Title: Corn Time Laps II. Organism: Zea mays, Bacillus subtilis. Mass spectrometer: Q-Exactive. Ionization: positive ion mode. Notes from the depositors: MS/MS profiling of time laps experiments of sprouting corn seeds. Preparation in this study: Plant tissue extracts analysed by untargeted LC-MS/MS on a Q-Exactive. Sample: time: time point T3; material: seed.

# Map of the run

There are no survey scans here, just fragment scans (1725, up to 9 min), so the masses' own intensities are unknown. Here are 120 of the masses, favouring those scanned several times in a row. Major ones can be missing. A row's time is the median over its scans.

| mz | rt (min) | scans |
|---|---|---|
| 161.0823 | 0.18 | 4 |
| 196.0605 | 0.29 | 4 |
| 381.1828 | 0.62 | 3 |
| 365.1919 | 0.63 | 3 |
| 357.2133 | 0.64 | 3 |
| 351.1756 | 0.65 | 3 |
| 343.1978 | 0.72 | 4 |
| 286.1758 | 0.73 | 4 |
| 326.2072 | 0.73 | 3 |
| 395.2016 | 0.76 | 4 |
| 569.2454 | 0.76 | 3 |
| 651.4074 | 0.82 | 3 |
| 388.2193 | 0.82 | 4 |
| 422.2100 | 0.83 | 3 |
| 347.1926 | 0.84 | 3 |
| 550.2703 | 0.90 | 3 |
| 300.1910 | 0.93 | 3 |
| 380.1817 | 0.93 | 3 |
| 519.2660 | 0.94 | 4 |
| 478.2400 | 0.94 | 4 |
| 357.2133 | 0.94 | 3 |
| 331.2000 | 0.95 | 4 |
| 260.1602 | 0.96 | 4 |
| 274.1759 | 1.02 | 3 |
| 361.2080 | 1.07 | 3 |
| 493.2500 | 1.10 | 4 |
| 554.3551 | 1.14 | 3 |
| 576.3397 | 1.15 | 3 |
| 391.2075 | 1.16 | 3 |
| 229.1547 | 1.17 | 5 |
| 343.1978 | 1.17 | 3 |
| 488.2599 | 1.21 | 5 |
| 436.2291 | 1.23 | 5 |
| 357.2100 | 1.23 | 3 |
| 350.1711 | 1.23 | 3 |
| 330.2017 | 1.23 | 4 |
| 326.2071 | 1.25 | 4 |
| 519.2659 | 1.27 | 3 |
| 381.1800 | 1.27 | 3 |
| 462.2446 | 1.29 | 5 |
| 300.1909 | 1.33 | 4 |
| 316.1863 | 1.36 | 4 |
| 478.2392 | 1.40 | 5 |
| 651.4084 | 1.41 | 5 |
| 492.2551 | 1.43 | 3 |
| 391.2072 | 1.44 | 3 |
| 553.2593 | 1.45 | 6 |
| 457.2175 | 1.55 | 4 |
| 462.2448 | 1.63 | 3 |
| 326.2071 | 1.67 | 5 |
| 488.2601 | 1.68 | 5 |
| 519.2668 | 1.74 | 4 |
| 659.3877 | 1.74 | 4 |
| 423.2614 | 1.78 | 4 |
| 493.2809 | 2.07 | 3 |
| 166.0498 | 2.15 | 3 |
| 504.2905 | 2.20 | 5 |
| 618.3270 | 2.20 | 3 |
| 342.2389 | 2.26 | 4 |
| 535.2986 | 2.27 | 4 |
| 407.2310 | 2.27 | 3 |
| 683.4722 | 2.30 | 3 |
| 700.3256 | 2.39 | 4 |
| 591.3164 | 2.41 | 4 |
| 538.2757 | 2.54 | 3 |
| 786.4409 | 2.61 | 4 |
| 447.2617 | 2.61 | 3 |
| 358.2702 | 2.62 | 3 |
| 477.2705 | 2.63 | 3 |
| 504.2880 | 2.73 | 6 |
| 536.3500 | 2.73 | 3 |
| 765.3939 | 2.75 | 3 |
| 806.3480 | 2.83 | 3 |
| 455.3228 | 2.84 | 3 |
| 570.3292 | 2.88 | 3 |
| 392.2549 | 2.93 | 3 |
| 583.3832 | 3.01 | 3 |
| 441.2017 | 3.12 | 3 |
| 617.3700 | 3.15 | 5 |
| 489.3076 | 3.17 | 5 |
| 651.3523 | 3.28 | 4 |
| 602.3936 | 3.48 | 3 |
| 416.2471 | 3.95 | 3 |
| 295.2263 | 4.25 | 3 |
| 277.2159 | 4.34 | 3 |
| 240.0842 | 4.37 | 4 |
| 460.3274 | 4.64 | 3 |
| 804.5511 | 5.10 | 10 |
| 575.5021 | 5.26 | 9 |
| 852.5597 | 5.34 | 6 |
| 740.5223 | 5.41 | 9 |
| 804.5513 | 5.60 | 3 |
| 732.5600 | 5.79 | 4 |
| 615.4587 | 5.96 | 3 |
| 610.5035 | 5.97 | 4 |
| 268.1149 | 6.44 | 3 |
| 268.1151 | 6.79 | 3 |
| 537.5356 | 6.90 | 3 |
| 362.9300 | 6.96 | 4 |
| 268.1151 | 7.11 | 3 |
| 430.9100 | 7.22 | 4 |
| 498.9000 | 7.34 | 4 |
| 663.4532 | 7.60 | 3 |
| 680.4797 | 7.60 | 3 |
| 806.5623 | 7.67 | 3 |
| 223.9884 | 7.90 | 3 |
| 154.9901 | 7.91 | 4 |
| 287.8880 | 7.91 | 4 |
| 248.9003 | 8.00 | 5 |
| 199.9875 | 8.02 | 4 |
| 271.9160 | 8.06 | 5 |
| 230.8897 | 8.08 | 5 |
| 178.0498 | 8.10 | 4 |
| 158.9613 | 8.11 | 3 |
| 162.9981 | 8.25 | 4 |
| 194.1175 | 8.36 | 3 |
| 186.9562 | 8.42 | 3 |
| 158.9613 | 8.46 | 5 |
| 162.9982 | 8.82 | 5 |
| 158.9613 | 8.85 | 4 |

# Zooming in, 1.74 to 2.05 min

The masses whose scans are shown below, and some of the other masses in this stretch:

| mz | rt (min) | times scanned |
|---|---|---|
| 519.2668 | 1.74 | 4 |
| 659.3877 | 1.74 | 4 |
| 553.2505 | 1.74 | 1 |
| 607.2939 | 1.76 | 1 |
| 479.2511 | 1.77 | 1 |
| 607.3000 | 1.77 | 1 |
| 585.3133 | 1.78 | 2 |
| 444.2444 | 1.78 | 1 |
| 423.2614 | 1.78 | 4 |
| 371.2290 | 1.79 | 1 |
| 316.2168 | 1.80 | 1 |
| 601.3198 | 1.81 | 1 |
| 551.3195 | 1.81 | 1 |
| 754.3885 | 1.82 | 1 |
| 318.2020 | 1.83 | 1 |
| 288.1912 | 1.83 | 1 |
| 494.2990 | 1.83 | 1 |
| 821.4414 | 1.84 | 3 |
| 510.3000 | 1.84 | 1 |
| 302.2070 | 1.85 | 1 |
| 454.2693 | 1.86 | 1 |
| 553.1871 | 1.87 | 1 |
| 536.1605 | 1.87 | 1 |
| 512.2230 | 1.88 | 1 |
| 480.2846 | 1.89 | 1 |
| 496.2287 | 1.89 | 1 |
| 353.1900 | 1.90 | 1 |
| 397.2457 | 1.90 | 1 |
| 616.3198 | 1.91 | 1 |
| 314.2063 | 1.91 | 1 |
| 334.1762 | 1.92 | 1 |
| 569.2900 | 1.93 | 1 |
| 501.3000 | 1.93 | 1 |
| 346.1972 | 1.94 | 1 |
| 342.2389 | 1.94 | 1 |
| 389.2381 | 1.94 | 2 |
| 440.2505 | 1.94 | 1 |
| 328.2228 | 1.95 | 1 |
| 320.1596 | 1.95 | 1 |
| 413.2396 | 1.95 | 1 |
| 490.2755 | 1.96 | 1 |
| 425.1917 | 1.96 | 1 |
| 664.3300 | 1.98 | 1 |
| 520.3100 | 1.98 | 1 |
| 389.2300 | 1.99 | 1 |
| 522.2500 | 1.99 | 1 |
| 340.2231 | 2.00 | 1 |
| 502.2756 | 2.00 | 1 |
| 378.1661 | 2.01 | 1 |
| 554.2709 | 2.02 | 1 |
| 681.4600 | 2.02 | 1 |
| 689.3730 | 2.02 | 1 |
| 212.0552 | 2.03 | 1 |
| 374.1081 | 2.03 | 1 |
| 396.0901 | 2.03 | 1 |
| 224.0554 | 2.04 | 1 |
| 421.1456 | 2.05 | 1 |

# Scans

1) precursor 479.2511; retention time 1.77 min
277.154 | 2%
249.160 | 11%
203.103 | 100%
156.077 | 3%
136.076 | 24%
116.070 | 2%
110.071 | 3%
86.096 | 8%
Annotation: Composition C23H35N4O7+; not identified further. Class: Polypeptides.
Fragment ions:
- 249.160 = C14H21N2O2+
- 203.103 = C8H15N2O4+
- 136.076 = C8H10NO+
- 86.096 = C5H12N+

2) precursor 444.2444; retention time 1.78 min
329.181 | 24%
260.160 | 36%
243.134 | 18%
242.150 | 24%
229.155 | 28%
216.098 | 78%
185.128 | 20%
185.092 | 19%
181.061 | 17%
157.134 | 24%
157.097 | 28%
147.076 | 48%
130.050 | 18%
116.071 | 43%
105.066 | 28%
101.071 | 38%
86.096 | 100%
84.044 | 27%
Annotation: Ion C19H34N5O7+, likely [M+H]+ of C19H33N5O7; structure open.
Fragment ions:
- 329.181 = C14H25N4O5+
- 260.160 = C11H22N3O4+
- 243.134 = C11H19N2O4+
- 242.150 = C11H20N3O3+
- 229.155 = C11H21N2O3+
- 216.098 = C8H14N3O4+
- 185.128 = C9H17N2O2+
- 185.092 = C8H13N2O3+
- 181.061 = C8H9N2O3+
- 157.134 = C8H17N2O+
- 157.097 = C7H13N2O2+
- 147.076 = C5H11N2O3+
- 130.050 = C5H8NO3+
- 116.071 = C5H10NO2+
- 105.066 = C3H9N2O2+
- 101.071 = C4H9N2O+
- 86.096 = C5H12N+
- 84.044 = C4H6NO+

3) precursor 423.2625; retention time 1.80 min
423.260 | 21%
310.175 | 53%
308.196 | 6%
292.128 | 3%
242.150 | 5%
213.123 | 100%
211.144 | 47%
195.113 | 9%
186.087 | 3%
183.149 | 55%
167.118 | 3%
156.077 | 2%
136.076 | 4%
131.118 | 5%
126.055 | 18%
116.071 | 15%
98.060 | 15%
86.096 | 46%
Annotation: Ion C21H35N4O5+, likely [M+H]+ of C21H34N4O5; structure open.
Fragment ions:
- 423.260 = C21H35N4O5+ (precursor)
- 310.175 = C15H24N3O4+
- 308.196 = C16H26N3O3+
- 242.150 = C11H20N3O3+
- 213.123 = C10H17N2O3+
- 211.144 = C11H19N2O2+
- 195.113 = C10H15N2O2+
- 183.149 = C10H19N2O+
- 131.118 = C6H15N2O+
- 126.055 = C6H8NO2+
- 116.071 = C5H10NO2+
- 98.060 = C5H8NO+
- 86.096 = C5H12N+
Structure candidates for C21H34N4O5 [M+H]+, most likely first:
- CC(C)CC(N)C(=O)N1CCCC1C(=O)N1CCCC1C(=O)N1CCCC1C(=O)O (in silico): 12%
- CCC(C)C(N)C(=O)N1CCCC1C(=O)N1CCCC1C(=O)N1CCCC1C(=O)O (in silico): 9%
- none of these: 79%

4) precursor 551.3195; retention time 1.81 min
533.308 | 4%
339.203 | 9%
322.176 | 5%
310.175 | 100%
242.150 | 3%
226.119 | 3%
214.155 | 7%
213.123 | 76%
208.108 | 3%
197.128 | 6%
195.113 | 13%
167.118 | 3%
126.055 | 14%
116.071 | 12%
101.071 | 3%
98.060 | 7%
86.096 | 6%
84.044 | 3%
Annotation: Small ions: 116.071 C5H10NO2+, 86.096 C5H12N+.

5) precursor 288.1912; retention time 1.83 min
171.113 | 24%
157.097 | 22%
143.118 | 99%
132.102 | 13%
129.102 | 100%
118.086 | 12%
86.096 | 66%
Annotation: Ion C13H26N3O4+, likely [M+H]+ of C13H25N3O4; structure open.
Fragment ions:
- 171.113 = C8H15N2O2+
- 157.097 = C7H13N2O2+
- 143.118 = C7H15N2O+
- 132.102 = C6H14NO2+
- 129.102 = C6H13N2O+
- 118.086 = C5H12NO2+
- 86.096 = C5H12N+
Structure candidates for C13H25N3O4 [M+H]+, most likely first:
- Gly-Val-Leu, CC(C)CC(NC(=O)C(NC(=O)CN)C(C)C)C(=O)O: 10%
- Gly-Leu-Val, CC(C)CC(NC(=O)CN)C(=O)NC(C(=O)O)C(C)C: 8%
- Leu-Gly-Val, CC(C)CC(N)C(=O)NCC(=O)NC(C(=O)O)C(C)C: 7%
- Gly-Ile-Val, CCC(C)C(NC(=O)CN)C(=O)NC(C(=O)O)C(C)C: 6%
- Gly-Val-Ile, CCC(C)C(NC(=O)C(NC(=O)CN)C(C)C)C(=O)O: 5%
- none of these: 64%

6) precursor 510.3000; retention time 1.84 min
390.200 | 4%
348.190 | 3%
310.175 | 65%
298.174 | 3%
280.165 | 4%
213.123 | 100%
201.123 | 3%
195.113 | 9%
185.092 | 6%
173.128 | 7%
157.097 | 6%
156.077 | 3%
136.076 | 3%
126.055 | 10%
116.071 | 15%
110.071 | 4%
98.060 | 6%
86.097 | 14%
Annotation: Small ions: 116.071 C5H10NO2+. Candidate ion formulas, none certain: C26H44N3O5S+, score 0.12.

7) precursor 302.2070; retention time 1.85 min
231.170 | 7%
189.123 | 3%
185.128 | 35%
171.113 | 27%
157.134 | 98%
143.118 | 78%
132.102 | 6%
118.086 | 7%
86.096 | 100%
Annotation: Ion C14H28N3O4+, likely [M+H]+ of C14H27N3O4; structure open.
Fragment ions:
- 231.170 = C11H23N2O3+ (loss of C3H5NO)
- 185.128 = C9H17N2O2+
- 171.113 = C8H15N2O2+
- 157.134 = C8H17N2O+
- 143.118 = C7H15N2O+
- 132.102 = C6H14NO2+
- 118.086 = C5H12NO2+
- 86.096 = C5H12N+
Structure candidates for C14H27N3O4 [M+H]+, most likely first:
- Ala-Val-Leu, CC(C)CC(NC(=O)C(NC(=O)C(C)N)C(C)C)C(=O)O: 9%
- Ala-Val-Ile, CCC(C)C(NC(=O)C(NC(=O)C(C)N)C(C)C)C(=O)O: 6%
- none of these: 85%

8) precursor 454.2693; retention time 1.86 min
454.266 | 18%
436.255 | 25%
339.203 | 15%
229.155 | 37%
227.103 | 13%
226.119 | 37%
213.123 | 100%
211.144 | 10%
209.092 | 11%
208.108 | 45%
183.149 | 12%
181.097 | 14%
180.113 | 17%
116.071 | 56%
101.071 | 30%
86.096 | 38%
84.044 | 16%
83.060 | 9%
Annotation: Ion C26H36N3O4+; neutral C26H35N3O4, RDBE 11; structure open.
Fragment ions:
- 454.266 = C26H36N3O4+ (precursor)
- 229.155 = C11H21N2O3+
- 227.103 = C10H15N2O4+
- 226.119 = C10H16N3O3+
- 213.123 = C10H17N2O3+
- 211.144 = C11H19N2O2+
- 209.092 = C10H13N2O3+
- 208.108 = C10H14N3O2+
- 183.149 = C10H19N2O+
- 181.097 = C9H13N2O2+
- 180.113 = C9H14N3O+
- 116.071 = C5H10NO2+
- 101.071 = C4H9N2O+
- 86.096 = C5H12N+
- 84.044 = C4H6NO+
- 83.060 = C4H7N2+

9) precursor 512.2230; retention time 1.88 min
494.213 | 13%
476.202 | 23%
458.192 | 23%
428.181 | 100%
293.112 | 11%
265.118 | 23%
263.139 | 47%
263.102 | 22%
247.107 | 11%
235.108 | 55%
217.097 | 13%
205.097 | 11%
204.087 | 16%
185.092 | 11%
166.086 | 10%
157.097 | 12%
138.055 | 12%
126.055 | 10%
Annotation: Ion C23H34N3O10+, likely [M+H]+ of C23H33N3O10; structure open.
Fragment ions:
- 494.213 = C23H32N3O9+ (loss of H2O)
- 476.202 = C23H30N3O8+ (loss of 2 H2O)
- 458.192 = C23H28N3O7+ (loss of 3 H2O)
- 428.181 = C22H26N3O6+
- 293.112 = C14H17N2O5+
- 265.118 = C13H17N2O4+
- 263.139 = C14H19N2O3+
- 263.102 = C13H15N2O4+
- 247.107 = C13H15N2O3+
- 235.108 = C12H15N2O3+
- 217.097 = C12H13N2O2+
- 205.097 = C11H13N2O2+
- 204.087 = C8H14NO5+
- 185.092 = C8H13N2O3+
- 166.086 = C9H12NO2+
- 157.097 = C7H13N2O2+
- 138.055 = C7H8NO2+
- 126.055 = C6H8NO2+
Structure candidates for C23H33N3O10 [M+H]+, most likely first:
- O=C(O)C(Cc1ccccc1)NC(=O)C1CCCN1C(=O)C(CO)NCC(=O)C(O)C(O)C(O)CO (in silico): 21%
- none of these: 79%

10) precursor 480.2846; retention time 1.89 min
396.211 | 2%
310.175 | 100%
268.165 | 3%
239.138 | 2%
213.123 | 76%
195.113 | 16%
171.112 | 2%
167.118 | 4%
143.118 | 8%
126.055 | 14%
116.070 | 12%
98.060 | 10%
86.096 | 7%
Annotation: Best ion formula, uncertain: C28H38N3O4+. This ion alone may not settle the call.
Fragment ions:
- 310.175 = C15H24N3O4+
- 213.123 = C10H17N2O3+
- 195.113 = C10H15N2O2+
- 143.118 = C7H15N2O+
- 126.055 = C6H8NO2+
- 116.070 = C5H10NO2+
- 98.060 = C5H8NO+
- 86.096 = C5H12N+

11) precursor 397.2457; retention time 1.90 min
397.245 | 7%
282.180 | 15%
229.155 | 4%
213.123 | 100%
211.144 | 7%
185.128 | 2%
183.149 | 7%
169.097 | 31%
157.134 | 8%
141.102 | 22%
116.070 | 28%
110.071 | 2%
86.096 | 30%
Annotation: Ion C19H33N4O5+, likely [M+H]+ of C19H32N4O5; structure open. Class: Polypeptides.
Fragment ions:
- 397.245 = C19H33N4O5+ (precursor)
- 282.180 = C14H24N3O3+
- 229.155 = C11H21N2O3+
- 213.123 = C10H17N2O3+
- 211.144 = C11H19N2O2+
- 183.149 = C10H19N2O+
- 169.097 = C8H13N2O2+
- 157.134 = C8H17N2O+
- 141.102 = C7H13N2O+
- 116.070 = C5H10NO2+
- 86.096 = C5H12N+

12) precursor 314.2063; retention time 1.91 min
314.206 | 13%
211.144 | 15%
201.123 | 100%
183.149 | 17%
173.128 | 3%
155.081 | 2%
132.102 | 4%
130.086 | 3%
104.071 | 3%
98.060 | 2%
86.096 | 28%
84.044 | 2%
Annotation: Ion C15H28N3O4+, likely [M+H]+ of C15H27N3O4; structure open.
Fragment ions:
- 314.206 = C15H28N3O4+ (precursor)
- 211.144 = C11H19N2O2+
- 201.123 = C9H17N2O3+
- 183.149 = C10H19N2O+
- 132.102 = C6H14NO2+
- 86.096 = C5H12N+

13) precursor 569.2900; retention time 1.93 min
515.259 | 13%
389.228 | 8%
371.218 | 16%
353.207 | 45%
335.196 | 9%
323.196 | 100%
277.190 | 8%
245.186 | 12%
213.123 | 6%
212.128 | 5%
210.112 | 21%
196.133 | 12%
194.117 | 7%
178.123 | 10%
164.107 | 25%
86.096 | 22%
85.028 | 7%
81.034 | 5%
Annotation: Composition C23H42N6NaO9+; not identified further. This ion alone may not settle the call.
Fragment ions:
- 323.196 = C17H27N2O4+
- 277.190 = C16H25N2O2+
- 245.186 = C12H25N2O3+
- 213.123 = C10H17N2O3+
- 212.128 = C11H18NO3+
- 210.112 = C11H16NO3+
- 196.133 = C11H18NO2+
- 194.117 = C11H16NO2+
- 178.123 = C11H16NO+
- 164.107 = C10H14NO+
- 86.096 = C5H12N+
- 85.028 = C4H5O2+
- 81.034 = C5H5O+

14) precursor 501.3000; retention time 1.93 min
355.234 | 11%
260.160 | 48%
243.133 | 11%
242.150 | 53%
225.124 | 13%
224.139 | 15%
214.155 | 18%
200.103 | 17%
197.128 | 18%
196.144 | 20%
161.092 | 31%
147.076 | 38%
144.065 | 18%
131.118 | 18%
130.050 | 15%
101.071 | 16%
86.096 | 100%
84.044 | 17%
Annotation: Ion C22H41N6O7+, likely [M+H]+ of C22H40N6O7; structure open.
Fragment ions:
- 355.234 = C17H31N4O4+
- 260.160 = C11H22N3O4+
- 243.133 = C11H19N2O4+
- 242.150 = C11H20N3O3+
- 225.124 = C11H17N2O3+
- 224.139 = C11H18N3O2+
- 214.155 = C10H20N3O2+
- 200.103 = C8H14N3O3+
- 197.128 = C10H17N2O2+
- 196.144 = C10H18N3O+
- 161.092 = C6H13N2O3+
- 147.076 = C5H11N2O3+
- 144.065 = C6H10NO3+
- 131.118 = C6H15N2O+
- 130.050 = C5H8NO3+
- 101.071 = C4H9N2O+
- 86.096 = C5H12N+
- 84.044 = C4H6NO+
Structure candidates for C22H40N6O7 [M+H]+, most likely first:
- CC(C)CC(NC(=O)C(N)CCC(N)=O)C(=O)NC(CC(C)C)C(=O)NC(CCC(N)=O)C(=O)O (in silico): 11%
- CCC(C)C(NC(=O)C(N)CCC(N)=O)C(=O)NC(CC(C)C)C(=O)NC(CCC(N)=O)C(=O)O (in silico): 4%
- none of these: 85%

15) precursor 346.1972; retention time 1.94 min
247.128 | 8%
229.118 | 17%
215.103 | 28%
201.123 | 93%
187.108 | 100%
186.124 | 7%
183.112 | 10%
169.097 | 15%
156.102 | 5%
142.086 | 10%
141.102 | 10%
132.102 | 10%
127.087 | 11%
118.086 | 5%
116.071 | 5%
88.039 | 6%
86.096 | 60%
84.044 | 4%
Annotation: Ion C15H28N3O6+, likely [M+H]+ of C15H27N3O6; structure open.
Fragment ions:
- 247.128 = C10H19N2O5+ (loss of C5H9NO)
- 229.118 = C10H17N2O4+
- 215.103 = C9H15N2O4+
- 201.123 = C9H17N2O3+
- 187.108 = C8H15N2O3+
- 186.124 = C8H16N3O2+
- 183.112 = C9H15N2O2+
- 169.097 = C8H13N2O2+
- 156.102 = C8H14NO2+
- 142.086 = C7H12NO2+
- 141.102 = C7H13N2O+
- 132.102 = C6H14NO2+
- 127.087 = C6H11N2O+
- 118.086 = C5H12NO2+
- 116.071 = C5H10NO2+
- 88.039 = C3H6NO2+
- 86.096 = C5H12N+
- 84.044 = C4H6NO+
Structure candidates for C15H27N3O6 [M+H]+, most likely first:
- Val-Asp-Ile, CCC(C)C(NC(=O)C(CC(=O)O)NC(=O)C(N)C(C)C)C(=O)O: 6%
- Asp-Val-Ile, CCC(C)C(NC(=O)C(NC(=O)C(N)CC(=O)O)C(C)C)C(=O)O: 4%
- Leu-Asp-Val, CC(C)CC(N)C(=O)NC(CC(=O)O)C(=O)NC(C(=O)O)C(C)C: 4%
- Val-Asp-Leu, CC(C)CC(NC(=O)C(CC(=O)O)NC(=O)C(N)C(C)C)C(=O)O: 3%
- Asp-Val-Leu, CC(C)CC(NC(=O)C(NC(=O)C(N)CC(=O)O)C(C)C)C(=O)O: 3%
- none of these: 80%

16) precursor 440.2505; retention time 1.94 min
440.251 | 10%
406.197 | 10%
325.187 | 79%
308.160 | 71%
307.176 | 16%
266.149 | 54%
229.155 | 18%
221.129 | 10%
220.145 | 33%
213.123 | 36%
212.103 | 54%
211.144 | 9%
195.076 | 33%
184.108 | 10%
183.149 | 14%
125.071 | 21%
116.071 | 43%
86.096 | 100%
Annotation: Ion C20H34N5O6+, likely [M+H]+ of C20H33N5O6; structure open.
Fragment ions:
- 440.251 = C20H34N5O6+ (precursor)
- 325.187 = C15H25N4O4+
- 308.160 = C15H22N3O4+
- 307.176 = C15H23N4O3+
- 266.149 = C13H20N3O3+
- 229.155 = C11H21N2O3+
- 221.129 = C12H17N2O2+
- 220.145 = C12H18N3O+
- 213.123 = C10H17N2O3+
- 212.103 = C9H14N3O3+
- 211.144 = C11H19N2O2+
- 195.076 = C9H11N2O3+
- 184.108 = C8H14N3O2+
- 183.149 = C10H19N2O+
- 125.071 = C6H9N2O+
- 116.071 = C5H10NO2+
- 86.096 = C5H12N+
Structure candidates for C20H33N5O6 [M+H]+, most likely first:
- CC(C)CC(NC(=O)C1CCCN1C(=O)C(N)CC(N)=O)C(=O)N1CCCC1C(=O)O (in silico): 7%
- CCC(C)C(NC(=O)C1CCCN1C(=O)C(N)CC(N)=O)C(=O)N1CCCC1C(=O)O (in silico): 4%
- none of these: 89%

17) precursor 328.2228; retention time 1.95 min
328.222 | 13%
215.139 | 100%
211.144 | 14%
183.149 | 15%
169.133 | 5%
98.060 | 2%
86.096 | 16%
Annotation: Ion C16H30N3O4+, likely [M+H]+ of C16H29N3O4; structure open.
Fragment ions:
- 328.222 = C16H30N3O4+ (precursor)
- 215.139 = C10H19N2O3+
- 211.144 = C11H19N2O2+
- 183.149 = C10H19N2O+
- 169.133 = C9H17N2O+
- 86.096 = C5H12N+
Structure candidates for C16H29N3O4 [M+H]+, most likely first:
- Ile-Pro-Val, CCC(C)C(N)C(=O)N1CCCC1C(=O)NC(C(=O)O)C(C)C: 45%
- Leu-Pro-Val, CC(C)CC(N)C(=O)N1CCCC1C(=O)NC(C(=O)O)C(C)C: 7%
- none of these: 48%

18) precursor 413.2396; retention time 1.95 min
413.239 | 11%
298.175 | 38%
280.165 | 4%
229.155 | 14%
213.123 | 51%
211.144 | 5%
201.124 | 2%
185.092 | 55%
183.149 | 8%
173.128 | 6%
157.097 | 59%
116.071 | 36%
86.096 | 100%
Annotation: Ion C19H33N4O6+, likely [M+H]+ of C19H32N4O6; structure open.
Fragment ions:
- 413.239 = C19H33N4O6+ (precursor)
- 298.175 = C14H24N3O4+
- 280.165 = C14H22N3O3+
- 229.155 = C11H21N2O3+
- 213.123 = C10H17N2O3+
- 211.144 = C11H19N2O2+
- 185.092 = C8H13N2O3+
- 183.149 = C10H19N2O+
- 173.128 = C8H17N2O2+
- 157.097 = C7H13N2O2+
- 116.071 = C5H10NO2+
- 86.096 = C5H12N+
Structure candidates for C19H32N4O6 [M+H]+, most likely first:
- CCC(C)C(NC(=O)C1CCCN1C(=O)C(N)CO)C(=O)N1CCCC1C(=O)O (in silico): 5%
- CC(C)CC(NC(=O)C1CCCN1C(=O)C(N)CO)C(=O)N1CCCC1C(=O)O (in silico): 4%
- CC(C)CC(NC(=O)C(CO)NC(=O)C1CCCN1)C(=O)N1CCCC1C(=O)O (in silico): 3%
- none of these: 88%

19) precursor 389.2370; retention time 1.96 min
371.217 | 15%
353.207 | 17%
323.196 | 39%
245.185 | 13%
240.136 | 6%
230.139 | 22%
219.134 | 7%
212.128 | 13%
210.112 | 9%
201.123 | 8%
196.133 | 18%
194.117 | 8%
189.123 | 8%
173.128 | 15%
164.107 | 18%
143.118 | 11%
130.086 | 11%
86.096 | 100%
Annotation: Ion C17H33N4O6+, likely [M+H]+ of C17H32N4O6; structure open. A better scan would help confirm this.
Fragment ions:
- 245.185 = C12H25N2O3+
- 230.139 = C11H20NO4+
- 219.134 = C9H19N2O4+
- 212.128 = C11H18NO3+
- 210.112 = C11H16NO3+
- 201.123 = C9H17N2O3+
- 196.133 = C11H18NO2+
- 194.117 = C11H16NO2+
- 189.123 = C8H17N2O3+
- 173.128 = C8H17N2O2+
- 164.107 = C10H14NO+
- 143.118 = C7H15N2O+
- 130.086 = C6H12NO2+
- 86.096 = C5H12N+

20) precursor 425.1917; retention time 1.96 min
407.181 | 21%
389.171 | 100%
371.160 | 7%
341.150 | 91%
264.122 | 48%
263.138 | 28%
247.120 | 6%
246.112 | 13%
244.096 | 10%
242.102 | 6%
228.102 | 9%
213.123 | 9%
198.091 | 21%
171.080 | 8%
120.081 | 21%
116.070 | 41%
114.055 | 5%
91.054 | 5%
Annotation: Ion C20H29N2O8+, likely [M+H]+ of C20H28N2O8; structure open.
Fragment ions:
- 407.181 = C20H27N2O7+ (loss of H2O)
- 389.171 = C20H25N2O6+ (loss of 2 H2O)
- 371.160 = C20H23N2O5+ (loss of 3 H2O)
- 341.150 = C19H21N2O4+
- 264.122 = C14H18NO4+
- 263.138 = C14H19N2O3+
- 246.112 = C14H16NO3+
- 244.096 = C14H14NO3+
- 242.102 = C11H16NO5+
- 228.102 = C14H14NO2+
- 213.123 = C10H17N2O3+
- 198.091 = C13H12NO+
- 171.080 = C12H11O+
- 120.081 = C8H10N+
- 116.070 = C5H10NO2+
- 114.055 = C5H8NO2+
- 91.054 = C7H7+
Structure candidates for C20H28N2O8 [M+H]+, most likely first:
- O=C(CNC(Cc1ccccc1)C(=O)N1CCCC1C(=O)O)C(O)C(O)C(O)CO (in silico): 13%
- O=C(O)C1CCCN1C(=O)C(Cc1ccccc1)NCC1(O)OC(CO)C(O)C1O (in silico): 4%
- none of these: 83%

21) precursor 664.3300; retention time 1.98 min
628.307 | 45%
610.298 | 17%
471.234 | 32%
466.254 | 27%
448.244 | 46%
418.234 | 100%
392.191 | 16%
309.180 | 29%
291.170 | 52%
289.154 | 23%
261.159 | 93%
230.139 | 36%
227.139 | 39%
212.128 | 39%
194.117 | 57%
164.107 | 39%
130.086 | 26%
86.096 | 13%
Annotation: Losses from the precursor: 2 H2O to 628.307, 3 H2O to 610.298. Small ions: 86.096 C5H12N+. Candidate ion formulas, none certain: C29H50N3O14+, score 0.18.

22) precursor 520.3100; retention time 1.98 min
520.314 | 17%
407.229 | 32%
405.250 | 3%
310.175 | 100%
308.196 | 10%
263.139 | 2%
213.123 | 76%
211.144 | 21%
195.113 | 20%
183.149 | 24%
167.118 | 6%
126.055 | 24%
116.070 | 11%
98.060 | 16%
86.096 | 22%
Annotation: Ion C26H42N5O6+, likely [M+H]+ of C26H41N5O6; structure open. Class: Polypeptides.
Fragment ions:
- 520.314 = C26H42N5O6+ (precursor)
- 407.229 = C20H31N4O5+
- 310.175 = C15H24N3O4+
- 308.196 = C16H26N3O3+
- 213.123 = C10H17N2O3+
- 211.144 = C11H19N2O2+
- 195.113 = C10H15N2O2+
- 183.149 = C10H19N2O+
- 167.118 = C9H15N2O+
- 126.055 = C6H8NO2+
- 116.070 = C5H10NO2+
- 98.060 = C5H8NO+
- 86.096 = C5H12N+
Structure candidates for C26H41N5O6 [M+H]+, most likely first:
- CCC(C)C(N)C(=O)N1CCCC1C(=O)N1CCCC1C(=O)N1CCCC1C(=O)N1CCCC1C(=O)O (in silico): 12%
- CC(C)CC(N)C(=O)N1CCCC1C(=O)N1CCCC1C(=O)N1CCCC1C(=O)N1CCCC1C(=O)O (in silico): 8%
- none of these: 80%

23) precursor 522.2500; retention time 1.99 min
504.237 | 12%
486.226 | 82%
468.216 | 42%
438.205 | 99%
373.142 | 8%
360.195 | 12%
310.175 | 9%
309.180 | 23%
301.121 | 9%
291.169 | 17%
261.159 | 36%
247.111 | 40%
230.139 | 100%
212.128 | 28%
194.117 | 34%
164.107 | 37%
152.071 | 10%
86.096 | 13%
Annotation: Ion C22H40N3O9S+, likely [M+H]+ of C22H39N3O9S; structure open.
Fragment ions:
- 504.237 = C22H38N3O8S+ (loss of H2O)
- 486.226 = C22H36N3O7S+ (loss of 2 H2O)
- 468.216 = C22H34N3O6S+ (loss of 3 H2O)
- 438.205 = C21H32N3O5S+
- 373.142 = C16H25N2O6S+
- 360.195 = C16H30N3O4S+
- 310.175 = C15H24N3O4+
- 309.180 = C16H25N2O4+
- 301.121 = C13H21N2O4S+
- 291.169 = C16H23N2O3+
- 261.159 = C15H21N2O2+
- 230.139 = C11H20NO4+
- 212.128 = C11H18NO3+
- 194.117 = C11H16NO2+
- 164.107 = C10H14NO+
- 152.071 = C8H10NO2+
- 86.096 = C5H12N+
Structure candidates for C22H39N3O9S [M+H]+, most likely first:
- CSCCC(NC(=O)C1CCCN1C(=O)C(CC(C)C)NCC(=O)C(O)C(O)C(O)CO)C(=O)O (in silico): 13%
- CCC(C)C(NCC(=O)C(O)C(O)C(O)CO)C(=O)N1CCCC1C(=O)NC(CCSC)C(=O)O (in silico): 3%
- none of these: 84%

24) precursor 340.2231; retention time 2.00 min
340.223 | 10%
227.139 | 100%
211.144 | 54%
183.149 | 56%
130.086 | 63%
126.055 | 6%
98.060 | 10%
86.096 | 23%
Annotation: Composition C17H30N3O4+; not identified further.
Fragment ions:
- 340.223 = C17H30N3O4+ (precursor)
- 227.139 = C11H19N2O3+
- 211.144 = C11H19N2O2+
- 183.149 = C10H19N2O+
- 130.086 = C6H12NO2+
- 126.055 = C6H8NO2+
- 98.060 = C5H8NO+
- 86.096 = C5H12N+

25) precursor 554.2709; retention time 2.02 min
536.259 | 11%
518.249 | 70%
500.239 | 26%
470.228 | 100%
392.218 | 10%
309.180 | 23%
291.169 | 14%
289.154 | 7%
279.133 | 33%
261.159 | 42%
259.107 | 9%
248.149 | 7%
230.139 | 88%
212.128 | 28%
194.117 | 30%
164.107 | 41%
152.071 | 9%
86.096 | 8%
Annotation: Ion C26H40N3O10+, likely [M+H]+ of C26H39N3O10; structure open. Class: Carboxylic acids and derivatives.
Fragment ions:
- 536.259 = C26H38N3O9+ (loss of H2O)
- 518.249 = C26H36N3O8+ (loss of 2 H2O)
- 500.239 = C26H34N3O7+ (loss of 3 H2O)
- 470.228 = C25H32N3O6+
- 392.218 = C20H30N3O5+
- 309.180 = C16H25N2O4+
- 291.169 = C16H23N2O3+
- 289.154 = C16H21N2O3+
- 279.133 = C14H19N2O4+
- 261.159 = C15H21N2O2+
- 259.107 = C14H15N2O3+
- 248.149 = C11H22NO5+
- 230.139 = C11H20NO4+
- 212.128 = C11H18NO3+
- 194.117 = C11H16NO2+
- 164.107 = C10H14NO+
- 152.071 = C8H10NO2+
- 86.096 = C5H12N+
Structure candidates for C26H39N3O10 [M+H]+, most likely first:
- CC(C)CC(NCC(=O)C(O)C(O)C(O)CO)C(=O)N1CCCC1C(=O)NC(Cc1ccc(O)cc1)C(=O)O (in silico): 9%
- CCC(C)C(NCC(=O)C(O)C(O)C(O)CO)C(=O)N1CCCC1C(=O)NC(Cc1ccc(O)cc1)C(=O)O (in silico): 5%
- none of these: 86%

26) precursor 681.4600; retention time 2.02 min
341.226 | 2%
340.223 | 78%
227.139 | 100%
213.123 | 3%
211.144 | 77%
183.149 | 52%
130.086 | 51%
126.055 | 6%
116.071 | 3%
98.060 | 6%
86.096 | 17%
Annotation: Small ions: 126.055 C6H8NO2+, 86.096 C5H12N+. Candidate ion formulas, none certain: C37H66N2O7P+, score 0.20.

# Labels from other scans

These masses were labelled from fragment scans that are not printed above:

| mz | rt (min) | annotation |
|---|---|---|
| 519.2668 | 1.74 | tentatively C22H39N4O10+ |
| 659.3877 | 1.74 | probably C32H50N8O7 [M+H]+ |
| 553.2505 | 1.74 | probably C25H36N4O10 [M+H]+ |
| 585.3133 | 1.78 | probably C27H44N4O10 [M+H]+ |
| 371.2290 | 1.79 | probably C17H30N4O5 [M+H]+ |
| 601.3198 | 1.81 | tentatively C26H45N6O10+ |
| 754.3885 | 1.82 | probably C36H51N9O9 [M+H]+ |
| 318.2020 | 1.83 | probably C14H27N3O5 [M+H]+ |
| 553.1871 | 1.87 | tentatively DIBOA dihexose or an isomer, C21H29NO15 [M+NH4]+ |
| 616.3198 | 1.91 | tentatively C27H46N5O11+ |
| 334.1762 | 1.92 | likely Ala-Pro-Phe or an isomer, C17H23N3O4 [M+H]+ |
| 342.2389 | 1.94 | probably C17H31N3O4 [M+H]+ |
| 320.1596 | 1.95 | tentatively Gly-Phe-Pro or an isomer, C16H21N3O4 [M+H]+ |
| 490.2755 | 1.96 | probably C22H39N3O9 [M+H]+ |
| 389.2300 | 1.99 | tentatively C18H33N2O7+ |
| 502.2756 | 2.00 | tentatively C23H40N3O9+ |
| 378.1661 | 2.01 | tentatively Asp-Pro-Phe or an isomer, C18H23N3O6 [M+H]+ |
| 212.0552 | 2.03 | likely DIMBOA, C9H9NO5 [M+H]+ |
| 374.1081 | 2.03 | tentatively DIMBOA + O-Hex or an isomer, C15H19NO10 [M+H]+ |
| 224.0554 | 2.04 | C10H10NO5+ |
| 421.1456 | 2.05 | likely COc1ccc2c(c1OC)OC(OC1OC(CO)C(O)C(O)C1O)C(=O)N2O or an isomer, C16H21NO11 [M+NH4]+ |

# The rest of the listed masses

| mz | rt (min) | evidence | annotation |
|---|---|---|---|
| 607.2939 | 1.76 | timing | probably [M+Na]+ of the molecule that gives 585.3133 (C27H44N4O10) |
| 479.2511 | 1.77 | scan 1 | C23H35N4O7+ |
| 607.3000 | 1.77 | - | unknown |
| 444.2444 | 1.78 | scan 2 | probably C19H33N5O7 [M+H]+ |
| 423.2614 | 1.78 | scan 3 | probably C21H34N4O5 [M+H]+ |
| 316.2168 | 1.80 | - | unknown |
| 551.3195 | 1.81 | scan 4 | unknown |
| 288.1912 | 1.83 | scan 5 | probably C13H25N3O4 [M+H]+ |
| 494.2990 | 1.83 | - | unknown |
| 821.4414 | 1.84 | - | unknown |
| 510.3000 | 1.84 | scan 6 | unknown |
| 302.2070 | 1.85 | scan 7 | probably C14H27N3O4 [M+H]+ |
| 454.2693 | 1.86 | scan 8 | C26H36N3O4+ |
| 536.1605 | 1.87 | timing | probably [M+H]+ of the molecule that gives 553.1871 (tentatively DIBOA dihexose or an isomer) |
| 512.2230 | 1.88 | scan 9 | probably C23H33N3O10 [M+H]+ |
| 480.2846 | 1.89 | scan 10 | tentatively C28H38N3O4+ |
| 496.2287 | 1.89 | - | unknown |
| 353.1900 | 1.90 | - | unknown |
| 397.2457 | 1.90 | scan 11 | probably C19H32N4O5 [M+H]+ |
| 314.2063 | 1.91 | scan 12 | probably C15H27N3O4 [M+H]+ |
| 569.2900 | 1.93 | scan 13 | probably C23H42N6NaO9+ |
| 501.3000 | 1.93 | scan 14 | probably C22H40N6O7 [M+H]+ |
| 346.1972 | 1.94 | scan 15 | probably C15H27N3O6 [M+H]+ |
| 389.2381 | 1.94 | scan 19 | probably C17H32N4O6 [M+H]+ |
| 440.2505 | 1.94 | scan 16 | probably C20H33N5O6 [M+H]+ |
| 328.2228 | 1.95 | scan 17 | probably C16H29N3O4 [M+H]+ |
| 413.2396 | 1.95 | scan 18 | probably C19H32N4O6 [M+H]+ |
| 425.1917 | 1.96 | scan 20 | probably C20H28N2O8 [M+H]+ |
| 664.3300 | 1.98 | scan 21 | unknown |
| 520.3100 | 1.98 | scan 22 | probably C26H41N5O6 [M+H]+ |
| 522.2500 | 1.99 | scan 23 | probably C22H39N3O9S [M+H]+ |
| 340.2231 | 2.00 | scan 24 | C17H30N3O4+ |
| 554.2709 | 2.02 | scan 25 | probably C26H39N3O10 [M+H]+ |
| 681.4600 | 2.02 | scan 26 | unknown |
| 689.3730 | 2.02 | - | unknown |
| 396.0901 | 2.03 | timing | probably [M+Na]+ of the molecule that gives 374.1081 (tentatively DIMBOA + O-Hex or an isomer) |

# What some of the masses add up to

- At 1.78 min, 2 masses probably come from one molecule, C27H44N4O10: 585.3133 [M+H]+ and 607.2939 [M+Na]+.
- At 1.87 min, 2 masses probably come from one molecule, tentatively DIBOA dihexose or an isomer (C21H29NO15): 553.1871 [M+NH4]+ and 536.1605 [M+H]+.
- At 2.03 min, 2 masses probably come from one molecule, tentatively DIMBOA + O-Hex or an isomer (C15H19NO10): 374.1081 [M+H]+ and 396.0901 [M+Na]+.